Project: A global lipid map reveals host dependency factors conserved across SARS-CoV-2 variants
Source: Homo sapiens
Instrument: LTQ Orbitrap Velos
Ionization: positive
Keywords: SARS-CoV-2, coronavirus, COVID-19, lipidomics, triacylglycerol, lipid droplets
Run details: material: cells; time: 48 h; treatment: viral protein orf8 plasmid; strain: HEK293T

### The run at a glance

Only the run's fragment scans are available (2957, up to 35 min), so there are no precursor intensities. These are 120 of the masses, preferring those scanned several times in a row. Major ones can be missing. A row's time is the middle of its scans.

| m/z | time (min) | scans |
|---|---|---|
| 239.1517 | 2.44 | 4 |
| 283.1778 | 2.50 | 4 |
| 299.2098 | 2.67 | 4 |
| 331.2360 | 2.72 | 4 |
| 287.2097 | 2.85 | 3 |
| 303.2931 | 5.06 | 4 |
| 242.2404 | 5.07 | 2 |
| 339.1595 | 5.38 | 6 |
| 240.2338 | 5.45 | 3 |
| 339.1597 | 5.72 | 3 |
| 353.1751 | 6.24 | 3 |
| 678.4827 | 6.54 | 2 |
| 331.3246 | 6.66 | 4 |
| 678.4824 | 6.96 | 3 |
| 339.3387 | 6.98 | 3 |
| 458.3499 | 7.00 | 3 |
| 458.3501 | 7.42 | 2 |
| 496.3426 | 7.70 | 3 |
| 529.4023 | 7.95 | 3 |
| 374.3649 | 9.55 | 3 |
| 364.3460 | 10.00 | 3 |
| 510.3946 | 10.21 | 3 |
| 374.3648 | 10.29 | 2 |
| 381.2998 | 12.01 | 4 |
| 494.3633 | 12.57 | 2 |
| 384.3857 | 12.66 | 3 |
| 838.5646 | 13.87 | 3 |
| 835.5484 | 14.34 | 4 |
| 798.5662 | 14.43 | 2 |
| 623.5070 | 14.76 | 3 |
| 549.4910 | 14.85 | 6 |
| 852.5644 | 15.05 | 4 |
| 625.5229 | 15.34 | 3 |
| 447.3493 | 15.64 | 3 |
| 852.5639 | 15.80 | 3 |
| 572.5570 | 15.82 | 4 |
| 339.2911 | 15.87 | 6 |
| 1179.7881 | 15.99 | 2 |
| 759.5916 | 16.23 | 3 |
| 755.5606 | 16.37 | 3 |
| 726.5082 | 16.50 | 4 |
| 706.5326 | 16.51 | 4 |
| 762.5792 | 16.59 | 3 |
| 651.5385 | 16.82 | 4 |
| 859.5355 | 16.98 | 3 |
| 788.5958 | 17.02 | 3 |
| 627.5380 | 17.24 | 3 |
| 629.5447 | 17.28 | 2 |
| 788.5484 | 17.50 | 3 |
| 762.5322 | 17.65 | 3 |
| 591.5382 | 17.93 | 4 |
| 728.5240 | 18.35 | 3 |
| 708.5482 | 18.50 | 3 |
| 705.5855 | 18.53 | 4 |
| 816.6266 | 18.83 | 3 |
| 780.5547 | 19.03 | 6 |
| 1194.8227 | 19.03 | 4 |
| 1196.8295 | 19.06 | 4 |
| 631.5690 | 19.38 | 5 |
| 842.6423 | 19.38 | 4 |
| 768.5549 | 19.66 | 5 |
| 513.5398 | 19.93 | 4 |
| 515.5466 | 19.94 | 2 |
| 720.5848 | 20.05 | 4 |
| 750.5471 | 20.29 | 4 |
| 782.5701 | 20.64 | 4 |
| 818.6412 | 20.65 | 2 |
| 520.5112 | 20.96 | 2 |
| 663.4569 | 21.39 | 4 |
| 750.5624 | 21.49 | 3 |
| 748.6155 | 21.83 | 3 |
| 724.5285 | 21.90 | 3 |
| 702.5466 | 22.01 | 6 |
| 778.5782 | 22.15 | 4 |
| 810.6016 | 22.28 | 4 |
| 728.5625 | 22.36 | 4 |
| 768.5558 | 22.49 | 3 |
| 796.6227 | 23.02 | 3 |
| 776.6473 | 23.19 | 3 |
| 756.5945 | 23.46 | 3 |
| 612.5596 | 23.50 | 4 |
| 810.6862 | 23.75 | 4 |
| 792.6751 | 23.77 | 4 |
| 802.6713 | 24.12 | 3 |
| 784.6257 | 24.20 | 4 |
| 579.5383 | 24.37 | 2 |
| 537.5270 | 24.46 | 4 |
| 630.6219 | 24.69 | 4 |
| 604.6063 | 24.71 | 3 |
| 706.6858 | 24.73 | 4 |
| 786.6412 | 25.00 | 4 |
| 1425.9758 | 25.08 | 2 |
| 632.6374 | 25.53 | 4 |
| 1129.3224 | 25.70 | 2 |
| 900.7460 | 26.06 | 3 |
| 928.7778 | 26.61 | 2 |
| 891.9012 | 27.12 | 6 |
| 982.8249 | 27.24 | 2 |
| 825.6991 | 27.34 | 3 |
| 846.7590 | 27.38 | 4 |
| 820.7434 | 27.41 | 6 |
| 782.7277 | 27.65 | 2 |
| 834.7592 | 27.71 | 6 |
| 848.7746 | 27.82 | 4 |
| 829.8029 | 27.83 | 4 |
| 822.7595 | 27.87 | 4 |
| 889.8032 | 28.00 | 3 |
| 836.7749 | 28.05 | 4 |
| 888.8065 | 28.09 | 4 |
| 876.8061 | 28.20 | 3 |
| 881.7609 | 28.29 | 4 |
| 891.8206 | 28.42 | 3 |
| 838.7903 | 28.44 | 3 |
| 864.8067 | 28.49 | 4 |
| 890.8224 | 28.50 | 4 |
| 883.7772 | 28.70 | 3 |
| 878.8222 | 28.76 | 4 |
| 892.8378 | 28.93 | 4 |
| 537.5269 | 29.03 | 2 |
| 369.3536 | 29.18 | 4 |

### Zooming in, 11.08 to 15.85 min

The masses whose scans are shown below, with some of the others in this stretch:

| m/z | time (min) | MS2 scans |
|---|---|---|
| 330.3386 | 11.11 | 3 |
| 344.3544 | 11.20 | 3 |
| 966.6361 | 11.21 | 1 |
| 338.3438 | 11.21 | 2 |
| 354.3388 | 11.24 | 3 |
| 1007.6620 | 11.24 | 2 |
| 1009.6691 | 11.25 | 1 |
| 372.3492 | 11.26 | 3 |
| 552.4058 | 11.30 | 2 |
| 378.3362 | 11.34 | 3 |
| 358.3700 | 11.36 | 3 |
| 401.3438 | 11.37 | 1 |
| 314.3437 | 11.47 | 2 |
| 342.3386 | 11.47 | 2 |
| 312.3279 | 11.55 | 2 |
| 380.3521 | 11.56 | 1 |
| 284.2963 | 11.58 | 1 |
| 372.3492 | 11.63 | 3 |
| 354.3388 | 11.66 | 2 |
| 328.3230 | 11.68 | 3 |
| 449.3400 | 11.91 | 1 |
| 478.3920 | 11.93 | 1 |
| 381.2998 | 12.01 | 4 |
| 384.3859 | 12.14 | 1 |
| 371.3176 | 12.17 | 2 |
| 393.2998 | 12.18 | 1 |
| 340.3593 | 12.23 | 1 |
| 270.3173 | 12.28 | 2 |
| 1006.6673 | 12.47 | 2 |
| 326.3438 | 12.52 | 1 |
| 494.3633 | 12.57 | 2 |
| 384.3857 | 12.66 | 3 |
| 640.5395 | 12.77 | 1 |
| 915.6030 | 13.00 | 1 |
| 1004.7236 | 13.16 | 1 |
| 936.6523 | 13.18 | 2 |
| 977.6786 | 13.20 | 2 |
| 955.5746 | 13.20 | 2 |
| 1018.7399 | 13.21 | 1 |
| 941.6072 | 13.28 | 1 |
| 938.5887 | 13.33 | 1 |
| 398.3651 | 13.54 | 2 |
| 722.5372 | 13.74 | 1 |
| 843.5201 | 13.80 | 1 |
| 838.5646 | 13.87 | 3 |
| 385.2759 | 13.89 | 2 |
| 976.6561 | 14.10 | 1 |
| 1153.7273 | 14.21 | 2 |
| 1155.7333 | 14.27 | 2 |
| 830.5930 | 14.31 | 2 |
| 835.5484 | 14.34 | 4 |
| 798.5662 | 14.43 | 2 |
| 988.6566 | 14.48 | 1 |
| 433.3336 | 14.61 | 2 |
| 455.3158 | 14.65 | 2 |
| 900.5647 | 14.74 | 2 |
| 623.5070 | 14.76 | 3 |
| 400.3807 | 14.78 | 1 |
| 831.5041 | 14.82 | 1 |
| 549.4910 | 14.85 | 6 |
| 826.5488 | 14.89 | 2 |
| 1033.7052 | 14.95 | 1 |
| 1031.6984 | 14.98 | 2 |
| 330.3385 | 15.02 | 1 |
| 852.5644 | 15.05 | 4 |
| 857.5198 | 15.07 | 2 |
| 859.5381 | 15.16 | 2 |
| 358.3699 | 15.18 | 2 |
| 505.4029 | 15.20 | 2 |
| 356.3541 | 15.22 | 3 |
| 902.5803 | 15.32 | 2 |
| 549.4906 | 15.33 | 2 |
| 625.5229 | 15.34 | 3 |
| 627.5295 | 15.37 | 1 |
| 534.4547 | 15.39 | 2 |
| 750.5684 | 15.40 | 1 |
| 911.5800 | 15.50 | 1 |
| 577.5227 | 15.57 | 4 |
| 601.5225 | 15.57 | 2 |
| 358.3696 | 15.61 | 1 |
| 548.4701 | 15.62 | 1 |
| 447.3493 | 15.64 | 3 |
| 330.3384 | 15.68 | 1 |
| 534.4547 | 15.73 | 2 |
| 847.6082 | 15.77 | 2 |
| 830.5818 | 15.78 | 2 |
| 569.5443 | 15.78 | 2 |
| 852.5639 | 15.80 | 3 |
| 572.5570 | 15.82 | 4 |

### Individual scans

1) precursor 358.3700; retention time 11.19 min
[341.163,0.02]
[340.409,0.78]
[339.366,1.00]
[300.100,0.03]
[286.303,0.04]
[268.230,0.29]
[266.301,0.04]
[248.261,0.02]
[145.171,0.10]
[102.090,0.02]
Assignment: Best ion formula, uncertain: C22H48NO2+.

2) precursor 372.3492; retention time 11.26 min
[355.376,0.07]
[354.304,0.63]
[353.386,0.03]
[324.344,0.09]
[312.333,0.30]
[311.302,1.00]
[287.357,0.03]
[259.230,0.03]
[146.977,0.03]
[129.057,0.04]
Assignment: Best ion formula, uncertain: C22H46NO3+. Some main peaks are unassigned, so the spectrum may be mixed.

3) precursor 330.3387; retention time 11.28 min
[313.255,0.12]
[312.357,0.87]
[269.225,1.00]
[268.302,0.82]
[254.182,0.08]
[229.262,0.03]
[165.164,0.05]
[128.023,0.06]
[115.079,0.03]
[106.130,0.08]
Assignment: Best ion formula, uncertain: C20H44NO2+. A better scan would help confirm this. Some main peaks are unassigned, so the spectrum may be mixed.

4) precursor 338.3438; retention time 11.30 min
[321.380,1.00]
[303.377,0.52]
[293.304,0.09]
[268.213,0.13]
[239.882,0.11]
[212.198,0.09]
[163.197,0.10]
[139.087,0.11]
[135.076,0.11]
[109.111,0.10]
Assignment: Best ion formula, uncertain: C22H44NO+. A better scan would help confirm this. Some main peaks are unassigned, so the spectrum may be mixed.

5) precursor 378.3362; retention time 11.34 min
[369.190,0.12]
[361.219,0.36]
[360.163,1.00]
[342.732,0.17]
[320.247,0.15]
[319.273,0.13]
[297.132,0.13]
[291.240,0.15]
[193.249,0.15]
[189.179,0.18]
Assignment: Best ion formula, uncertain: C22H45NNaO2+. This ion alone may not settle the call. Some main peaks are unassigned, so the spectrum may be mixed.

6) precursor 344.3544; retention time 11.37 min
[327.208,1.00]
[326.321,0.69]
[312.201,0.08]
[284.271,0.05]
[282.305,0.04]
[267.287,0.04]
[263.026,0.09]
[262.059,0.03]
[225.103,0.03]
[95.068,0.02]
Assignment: Best ion formula, uncertain: C21H46NO2+. A better scan would help confirm this. Some main peaks are unassigned, so the spectrum may be mixed.

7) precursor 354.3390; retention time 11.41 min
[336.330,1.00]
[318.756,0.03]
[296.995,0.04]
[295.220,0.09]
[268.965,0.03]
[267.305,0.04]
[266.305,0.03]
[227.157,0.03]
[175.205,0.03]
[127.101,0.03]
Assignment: Best ion formula, uncertain: C22H44NO2+.

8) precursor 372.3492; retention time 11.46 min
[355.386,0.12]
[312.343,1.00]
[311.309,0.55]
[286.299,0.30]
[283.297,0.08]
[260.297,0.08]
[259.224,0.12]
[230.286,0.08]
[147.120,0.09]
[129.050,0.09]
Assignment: Best ion formula, uncertain: C22H46NO3+. Some main peaks are unassigned, so the spectrum may be mixed.

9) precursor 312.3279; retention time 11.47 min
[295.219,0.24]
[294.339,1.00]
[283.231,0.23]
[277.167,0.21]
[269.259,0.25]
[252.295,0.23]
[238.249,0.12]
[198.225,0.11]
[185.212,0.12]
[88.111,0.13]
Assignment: Ion formula C20H42NO+; adduct and structure open. A better scan would help confirm this. Some main peaks are unassigned, so the spectrum may be mixed.

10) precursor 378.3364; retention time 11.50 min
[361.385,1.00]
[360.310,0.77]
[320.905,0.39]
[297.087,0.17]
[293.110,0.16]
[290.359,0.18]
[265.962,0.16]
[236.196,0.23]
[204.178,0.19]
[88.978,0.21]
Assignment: Best ion formula, uncertain: C22H45NNaO2+. This ion alone may not settle the call. Some main peaks are unassigned, so the spectrum may be mixed.

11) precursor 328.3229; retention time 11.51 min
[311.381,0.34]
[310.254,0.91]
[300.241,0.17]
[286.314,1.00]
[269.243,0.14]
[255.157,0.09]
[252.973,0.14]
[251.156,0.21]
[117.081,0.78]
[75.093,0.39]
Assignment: Best ion formula, uncertain: C20H42NO2+. Some main peaks are unassigned, so the spectrum may be mixed.

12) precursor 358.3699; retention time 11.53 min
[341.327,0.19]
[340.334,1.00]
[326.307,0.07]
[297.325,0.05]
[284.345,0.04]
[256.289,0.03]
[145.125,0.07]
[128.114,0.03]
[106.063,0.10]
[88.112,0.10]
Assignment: Best ion formula, uncertain: C22H48NO2+.

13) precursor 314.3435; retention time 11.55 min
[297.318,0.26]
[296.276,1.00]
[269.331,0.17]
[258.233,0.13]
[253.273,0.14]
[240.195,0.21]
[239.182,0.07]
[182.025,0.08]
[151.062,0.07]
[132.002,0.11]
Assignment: Best ion formula, uncertain: C20H44NO+. Some main peaks are unassigned, so the spectrum may be mixed.

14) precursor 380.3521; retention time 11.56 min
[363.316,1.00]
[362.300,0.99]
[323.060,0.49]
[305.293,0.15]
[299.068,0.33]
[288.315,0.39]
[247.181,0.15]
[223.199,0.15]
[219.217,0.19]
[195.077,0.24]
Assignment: Best ion formula, uncertain: C22H47NNaO2+. This ion alone may not settle the call. Some main peaks are unassigned, so the spectrum may be mixed.

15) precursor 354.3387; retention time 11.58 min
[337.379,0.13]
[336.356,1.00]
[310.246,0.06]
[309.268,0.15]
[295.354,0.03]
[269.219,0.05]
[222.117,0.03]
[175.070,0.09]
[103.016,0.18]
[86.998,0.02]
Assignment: Best ion formula, uncertain: C22H44NO2+. Some main peaks are unassigned, so the spectrum may be mixed.

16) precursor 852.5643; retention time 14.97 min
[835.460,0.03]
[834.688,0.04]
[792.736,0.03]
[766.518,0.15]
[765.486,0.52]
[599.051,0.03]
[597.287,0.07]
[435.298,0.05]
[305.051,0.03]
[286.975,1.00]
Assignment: Tentatively the lipid PI 34:2 (C43H79O13P, [M+NH4]+). This ion alone may not settle the call.
Assigned peaks:
  435.298: C22H43O8+

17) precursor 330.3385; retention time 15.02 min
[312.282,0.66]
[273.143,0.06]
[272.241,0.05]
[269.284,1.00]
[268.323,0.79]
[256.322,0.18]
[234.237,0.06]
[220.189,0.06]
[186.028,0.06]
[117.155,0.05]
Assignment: Best ion formula, uncertain: C20H44NO2+.

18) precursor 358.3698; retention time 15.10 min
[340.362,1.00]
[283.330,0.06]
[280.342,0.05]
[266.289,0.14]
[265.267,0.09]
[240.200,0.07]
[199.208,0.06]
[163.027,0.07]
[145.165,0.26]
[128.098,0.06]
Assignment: Best ion formula, uncertain: C22H48NO2+.

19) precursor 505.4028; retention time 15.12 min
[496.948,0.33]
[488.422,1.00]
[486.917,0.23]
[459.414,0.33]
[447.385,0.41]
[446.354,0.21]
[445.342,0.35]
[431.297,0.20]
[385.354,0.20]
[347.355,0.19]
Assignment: Best ion formula, uncertain: C30H53N2O4+. A better scan would help confirm this. Some main peaks are unassigned, so the spectrum may be mixed.

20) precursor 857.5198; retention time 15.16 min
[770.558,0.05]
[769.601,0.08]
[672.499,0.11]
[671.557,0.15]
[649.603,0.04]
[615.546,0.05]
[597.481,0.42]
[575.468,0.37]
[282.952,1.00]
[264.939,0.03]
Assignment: Comes out with scan 16, and the two masses fit one molecule, C43H79O13P, as [M+NH4]+ there and [M+Na]+ here. So this ion is probably C43H79NaO13P+.

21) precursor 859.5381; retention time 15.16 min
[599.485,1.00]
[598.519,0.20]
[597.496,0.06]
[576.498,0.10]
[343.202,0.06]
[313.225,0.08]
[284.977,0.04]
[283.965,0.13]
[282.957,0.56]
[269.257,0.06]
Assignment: Best ion formula, uncertain: C50H76NaO10+. A better scan would help confirm this.

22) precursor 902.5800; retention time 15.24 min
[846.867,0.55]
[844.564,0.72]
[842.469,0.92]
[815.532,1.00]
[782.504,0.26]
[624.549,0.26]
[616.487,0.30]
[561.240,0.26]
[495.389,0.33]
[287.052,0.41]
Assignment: Best ion formula, uncertain: C47H85NO13P+.

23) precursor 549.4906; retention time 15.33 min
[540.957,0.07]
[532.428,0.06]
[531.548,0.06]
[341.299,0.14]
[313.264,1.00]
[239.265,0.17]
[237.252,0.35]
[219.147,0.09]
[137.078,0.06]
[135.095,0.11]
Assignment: Ion formula C35H65O4+; adduct and structure open. A better scan would help confirm this. Some main peaks are unassigned, so the spectrum may be mixed.

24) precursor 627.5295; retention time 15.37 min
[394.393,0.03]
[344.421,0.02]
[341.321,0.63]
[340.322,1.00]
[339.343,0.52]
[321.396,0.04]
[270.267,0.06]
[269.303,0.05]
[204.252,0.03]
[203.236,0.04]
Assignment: Best ion formula, uncertain: C41H69O4+. What was isolated is the M+2 isotope of that ion.

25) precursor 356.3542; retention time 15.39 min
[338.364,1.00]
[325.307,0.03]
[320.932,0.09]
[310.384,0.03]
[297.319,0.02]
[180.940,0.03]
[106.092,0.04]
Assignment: Ion formula C22H46NO2+; adduct and structure open. Some main peaks are unassigned, so the spectrum may be mixed.

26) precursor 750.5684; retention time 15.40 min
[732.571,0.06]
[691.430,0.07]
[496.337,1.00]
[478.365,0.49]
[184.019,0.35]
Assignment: Best ion formula, uncertain: C40H81NO9P+. A better scan would help confirm this.

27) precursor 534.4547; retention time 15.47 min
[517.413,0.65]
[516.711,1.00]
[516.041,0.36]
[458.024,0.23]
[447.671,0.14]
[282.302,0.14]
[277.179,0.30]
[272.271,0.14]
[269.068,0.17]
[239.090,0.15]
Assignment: Best ion formula, uncertain: C33H60NO4+. Some main peaks are unassigned, so the spectrum may be mixed.

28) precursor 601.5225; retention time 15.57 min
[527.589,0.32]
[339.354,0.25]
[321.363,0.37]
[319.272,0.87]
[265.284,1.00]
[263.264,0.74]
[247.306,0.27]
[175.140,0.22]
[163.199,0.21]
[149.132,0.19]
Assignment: Best ion formula, uncertain: C39H69O4+. A better scan would help confirm this. Some main peaks are unassigned, so the spectrum may be mixed.

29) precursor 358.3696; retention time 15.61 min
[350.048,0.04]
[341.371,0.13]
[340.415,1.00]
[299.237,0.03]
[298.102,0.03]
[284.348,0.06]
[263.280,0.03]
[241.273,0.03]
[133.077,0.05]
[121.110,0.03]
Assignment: Best ion formula, uncertain: C22H48NO2+.

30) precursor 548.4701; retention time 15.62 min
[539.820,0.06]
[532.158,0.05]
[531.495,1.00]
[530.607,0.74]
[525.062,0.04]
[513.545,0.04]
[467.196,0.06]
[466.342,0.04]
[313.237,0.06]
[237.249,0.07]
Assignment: Best ion formula, uncertain: C34H62NO4+. A better scan would help confirm this. Some main peaks are unassigned, so the spectrum may be mixed.

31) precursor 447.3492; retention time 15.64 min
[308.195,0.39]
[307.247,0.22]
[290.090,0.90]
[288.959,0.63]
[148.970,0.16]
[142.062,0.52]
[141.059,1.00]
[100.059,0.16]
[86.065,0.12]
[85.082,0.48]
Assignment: Best ion formula, uncertain: C28H47O4+. A better scan would help confirm this. Some main peaks are unassigned, so the spectrum may be mixed.

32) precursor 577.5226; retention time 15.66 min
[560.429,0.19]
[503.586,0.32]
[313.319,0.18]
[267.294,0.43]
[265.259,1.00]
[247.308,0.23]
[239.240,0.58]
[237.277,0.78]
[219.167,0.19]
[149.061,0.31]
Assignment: Best ion formula, uncertain: C37H69O4+. Some main peaks are unassigned, so the spectrum may be mixed.

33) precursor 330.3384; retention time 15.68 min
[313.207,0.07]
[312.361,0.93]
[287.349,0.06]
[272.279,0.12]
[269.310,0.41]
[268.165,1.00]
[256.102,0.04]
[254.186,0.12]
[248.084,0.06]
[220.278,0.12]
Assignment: Best ion formula, uncertain: C20H44NO2+. Some main peaks are unassigned, so the spectrum may be mixed.

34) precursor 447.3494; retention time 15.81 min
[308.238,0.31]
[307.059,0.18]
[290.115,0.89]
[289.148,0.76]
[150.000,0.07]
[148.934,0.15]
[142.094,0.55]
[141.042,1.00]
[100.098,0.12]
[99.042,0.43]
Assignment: Best ion formula, uncertain: C28H47O4+. A better scan would help confirm this. Some main peaks are unassigned, so the spectrum may be mixed.

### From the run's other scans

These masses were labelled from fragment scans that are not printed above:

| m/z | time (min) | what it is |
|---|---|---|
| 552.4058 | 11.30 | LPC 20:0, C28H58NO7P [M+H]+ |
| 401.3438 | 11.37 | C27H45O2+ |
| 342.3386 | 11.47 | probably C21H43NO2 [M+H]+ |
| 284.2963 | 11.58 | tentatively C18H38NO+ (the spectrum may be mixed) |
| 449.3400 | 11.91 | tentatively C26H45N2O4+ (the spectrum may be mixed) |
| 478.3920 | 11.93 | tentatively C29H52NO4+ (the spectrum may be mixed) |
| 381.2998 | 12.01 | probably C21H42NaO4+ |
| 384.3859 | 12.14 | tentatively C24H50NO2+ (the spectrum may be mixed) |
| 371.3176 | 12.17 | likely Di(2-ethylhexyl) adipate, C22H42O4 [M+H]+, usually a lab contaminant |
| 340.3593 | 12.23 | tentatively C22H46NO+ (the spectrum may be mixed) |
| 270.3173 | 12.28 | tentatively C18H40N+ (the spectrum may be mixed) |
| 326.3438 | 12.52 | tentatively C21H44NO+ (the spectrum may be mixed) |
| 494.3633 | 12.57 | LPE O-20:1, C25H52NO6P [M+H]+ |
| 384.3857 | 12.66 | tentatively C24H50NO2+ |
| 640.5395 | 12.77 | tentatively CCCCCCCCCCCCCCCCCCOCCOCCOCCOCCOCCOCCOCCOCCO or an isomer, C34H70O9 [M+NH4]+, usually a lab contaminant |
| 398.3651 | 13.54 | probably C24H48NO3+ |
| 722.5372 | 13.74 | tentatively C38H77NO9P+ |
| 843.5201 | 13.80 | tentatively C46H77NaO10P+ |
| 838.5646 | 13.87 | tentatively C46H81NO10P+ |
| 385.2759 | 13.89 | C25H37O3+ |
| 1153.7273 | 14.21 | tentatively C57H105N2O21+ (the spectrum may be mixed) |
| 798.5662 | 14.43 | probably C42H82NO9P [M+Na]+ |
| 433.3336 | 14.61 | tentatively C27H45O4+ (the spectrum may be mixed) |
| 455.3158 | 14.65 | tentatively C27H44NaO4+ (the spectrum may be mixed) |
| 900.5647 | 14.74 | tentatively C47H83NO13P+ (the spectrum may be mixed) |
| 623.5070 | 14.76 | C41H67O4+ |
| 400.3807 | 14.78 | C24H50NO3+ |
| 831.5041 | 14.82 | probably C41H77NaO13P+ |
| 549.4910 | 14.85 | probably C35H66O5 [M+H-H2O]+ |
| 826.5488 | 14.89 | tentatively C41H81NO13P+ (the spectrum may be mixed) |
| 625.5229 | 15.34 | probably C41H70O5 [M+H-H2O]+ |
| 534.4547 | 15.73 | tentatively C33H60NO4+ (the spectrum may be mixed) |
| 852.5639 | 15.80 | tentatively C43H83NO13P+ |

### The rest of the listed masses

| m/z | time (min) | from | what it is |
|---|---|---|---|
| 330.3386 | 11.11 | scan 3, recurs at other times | tentatively C20H44NO2+ (the spectrum may be mixed) (perhaps background, or a peak's tail) |
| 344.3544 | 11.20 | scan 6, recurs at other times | tentatively C21H46NO2+ (the spectrum may be mixed) (perhaps background, or a peak's tail) |
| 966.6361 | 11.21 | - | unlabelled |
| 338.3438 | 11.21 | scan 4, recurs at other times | tentatively C22H44NO+ (the spectrum may be mixed) (perhaps background, or a peak's tail) |
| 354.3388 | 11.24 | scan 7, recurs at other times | tentatively C22H44NO2+ (perhaps background, or a peak's tail) |
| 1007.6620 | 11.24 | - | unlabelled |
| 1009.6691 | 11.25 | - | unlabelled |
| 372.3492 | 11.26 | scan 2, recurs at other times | tentatively C22H46NO3+ (the spectrum may be mixed) (perhaps background, or a peak's tail) |
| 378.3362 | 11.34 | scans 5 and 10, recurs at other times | tentatively C22H45NNaO2+ (the spectrum may be mixed) (perhaps background, or a peak's tail) |
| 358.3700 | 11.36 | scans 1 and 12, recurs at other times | tentatively C22H48NO2+ (perhaps background, or a peak's tail) |
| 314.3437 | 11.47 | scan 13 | tentatively C20H44NO+ (the spectrum may be mixed) |
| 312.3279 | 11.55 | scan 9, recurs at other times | probably C20H42NO+ (the spectrum may be mixed) (perhaps background, or a peak's tail) |
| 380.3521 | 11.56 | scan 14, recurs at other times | tentatively C22H47NNaO2+ (the spectrum may be mixed) (perhaps background, or a peak's tail) |
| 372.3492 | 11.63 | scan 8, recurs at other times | tentatively C22H46NO3+ (the spectrum may be mixed) (perhaps background, or a peak's tail) |
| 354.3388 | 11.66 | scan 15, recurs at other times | tentatively C22H44NO2+ (the spectrum may be mixed) (perhaps background, or a peak's tail) |
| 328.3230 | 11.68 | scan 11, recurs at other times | tentatively C20H42NO2+ (the spectrum may be mixed) (perhaps background, or a peak's tail) |
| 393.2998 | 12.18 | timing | probably [M+Na]+ of the molecule that gives 371.3176 (likely Di(2-ethylhexyl) adipate), usually a lab contaminant |
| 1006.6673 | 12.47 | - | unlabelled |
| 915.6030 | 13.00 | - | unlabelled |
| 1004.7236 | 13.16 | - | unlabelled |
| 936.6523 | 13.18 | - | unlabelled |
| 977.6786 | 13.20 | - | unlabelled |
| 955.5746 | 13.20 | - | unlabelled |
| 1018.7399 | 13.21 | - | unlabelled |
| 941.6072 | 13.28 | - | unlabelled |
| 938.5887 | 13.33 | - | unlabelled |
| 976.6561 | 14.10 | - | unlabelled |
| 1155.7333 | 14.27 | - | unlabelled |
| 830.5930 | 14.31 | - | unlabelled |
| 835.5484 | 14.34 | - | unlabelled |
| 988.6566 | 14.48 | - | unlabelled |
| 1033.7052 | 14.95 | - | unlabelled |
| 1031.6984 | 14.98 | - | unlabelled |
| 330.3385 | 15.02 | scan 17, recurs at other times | tentatively C20H44NO2+ (perhaps background, or a peak's tail) |
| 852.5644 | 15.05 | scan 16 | tentatively PI 34:2, C43H79O13P [M+NH4]+ |
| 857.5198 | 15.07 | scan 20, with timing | probably [M+Na]+ of the molecule that gives 852.5644 (tentatively PI 34:2) |
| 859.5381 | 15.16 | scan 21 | tentatively C50H76NaO10+ |
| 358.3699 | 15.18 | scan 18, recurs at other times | tentatively C22H48NO2+ (perhaps background, or a peak's tail) |
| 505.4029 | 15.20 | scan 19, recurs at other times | tentatively C30H53N2O4+ (the spectrum may be mixed) (perhaps background, or a peak's tail) |
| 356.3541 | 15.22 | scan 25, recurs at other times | probably C22H46NO2+ (the spectrum may be mixed) (perhaps background, or a peak's tail) |
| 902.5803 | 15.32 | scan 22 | tentatively C47H85NO13P+ |
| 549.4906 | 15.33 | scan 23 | probably C35H65O4+ (the spectrum may be mixed) |
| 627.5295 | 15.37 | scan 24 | perhaps an isotope peak of C41H69O4+ |
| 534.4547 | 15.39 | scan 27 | tentatively C33H60NO4+ (the spectrum may be mixed) |
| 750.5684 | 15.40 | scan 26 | tentatively C40H81NO9P+ |
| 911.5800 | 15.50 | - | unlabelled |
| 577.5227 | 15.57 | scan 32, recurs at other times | tentatively C37H69O4+ (the spectrum may be mixed) (perhaps background, or a peak's tail) |
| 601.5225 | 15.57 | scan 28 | tentatively C39H69O4+ (the spectrum may be mixed) |
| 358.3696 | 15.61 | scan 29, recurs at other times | tentatively C22H48NO2+ (perhaps background, or a peak's tail) |
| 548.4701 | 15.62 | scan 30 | tentatively C34H62NO4+ (the spectrum may be mixed) |
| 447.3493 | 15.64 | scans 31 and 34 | tentatively C28H47O4+ (the spectrum may be mixed) |
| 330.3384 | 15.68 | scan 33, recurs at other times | tentatively C20H44NO2+ (the spectrum may be mixed) (perhaps background, or a peak's tail) |
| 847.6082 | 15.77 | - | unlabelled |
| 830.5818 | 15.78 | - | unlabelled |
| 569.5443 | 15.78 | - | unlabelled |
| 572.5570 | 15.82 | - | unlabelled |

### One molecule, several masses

- At 12.17 min, 2 masses probably come from one molecule, likely Di(2-ethylhexyl) adipate (C22H42O4), usually a lab contaminant: 371.3176 [M+H]+ and 393.2998 [M+Na]+.
- At 15.05 min, 2 masses probably come from one molecule, tentatively PI 34:2 (C43H79O13P): 852.5644 [M+NH4]+ and 857.5198 [M+Na]+.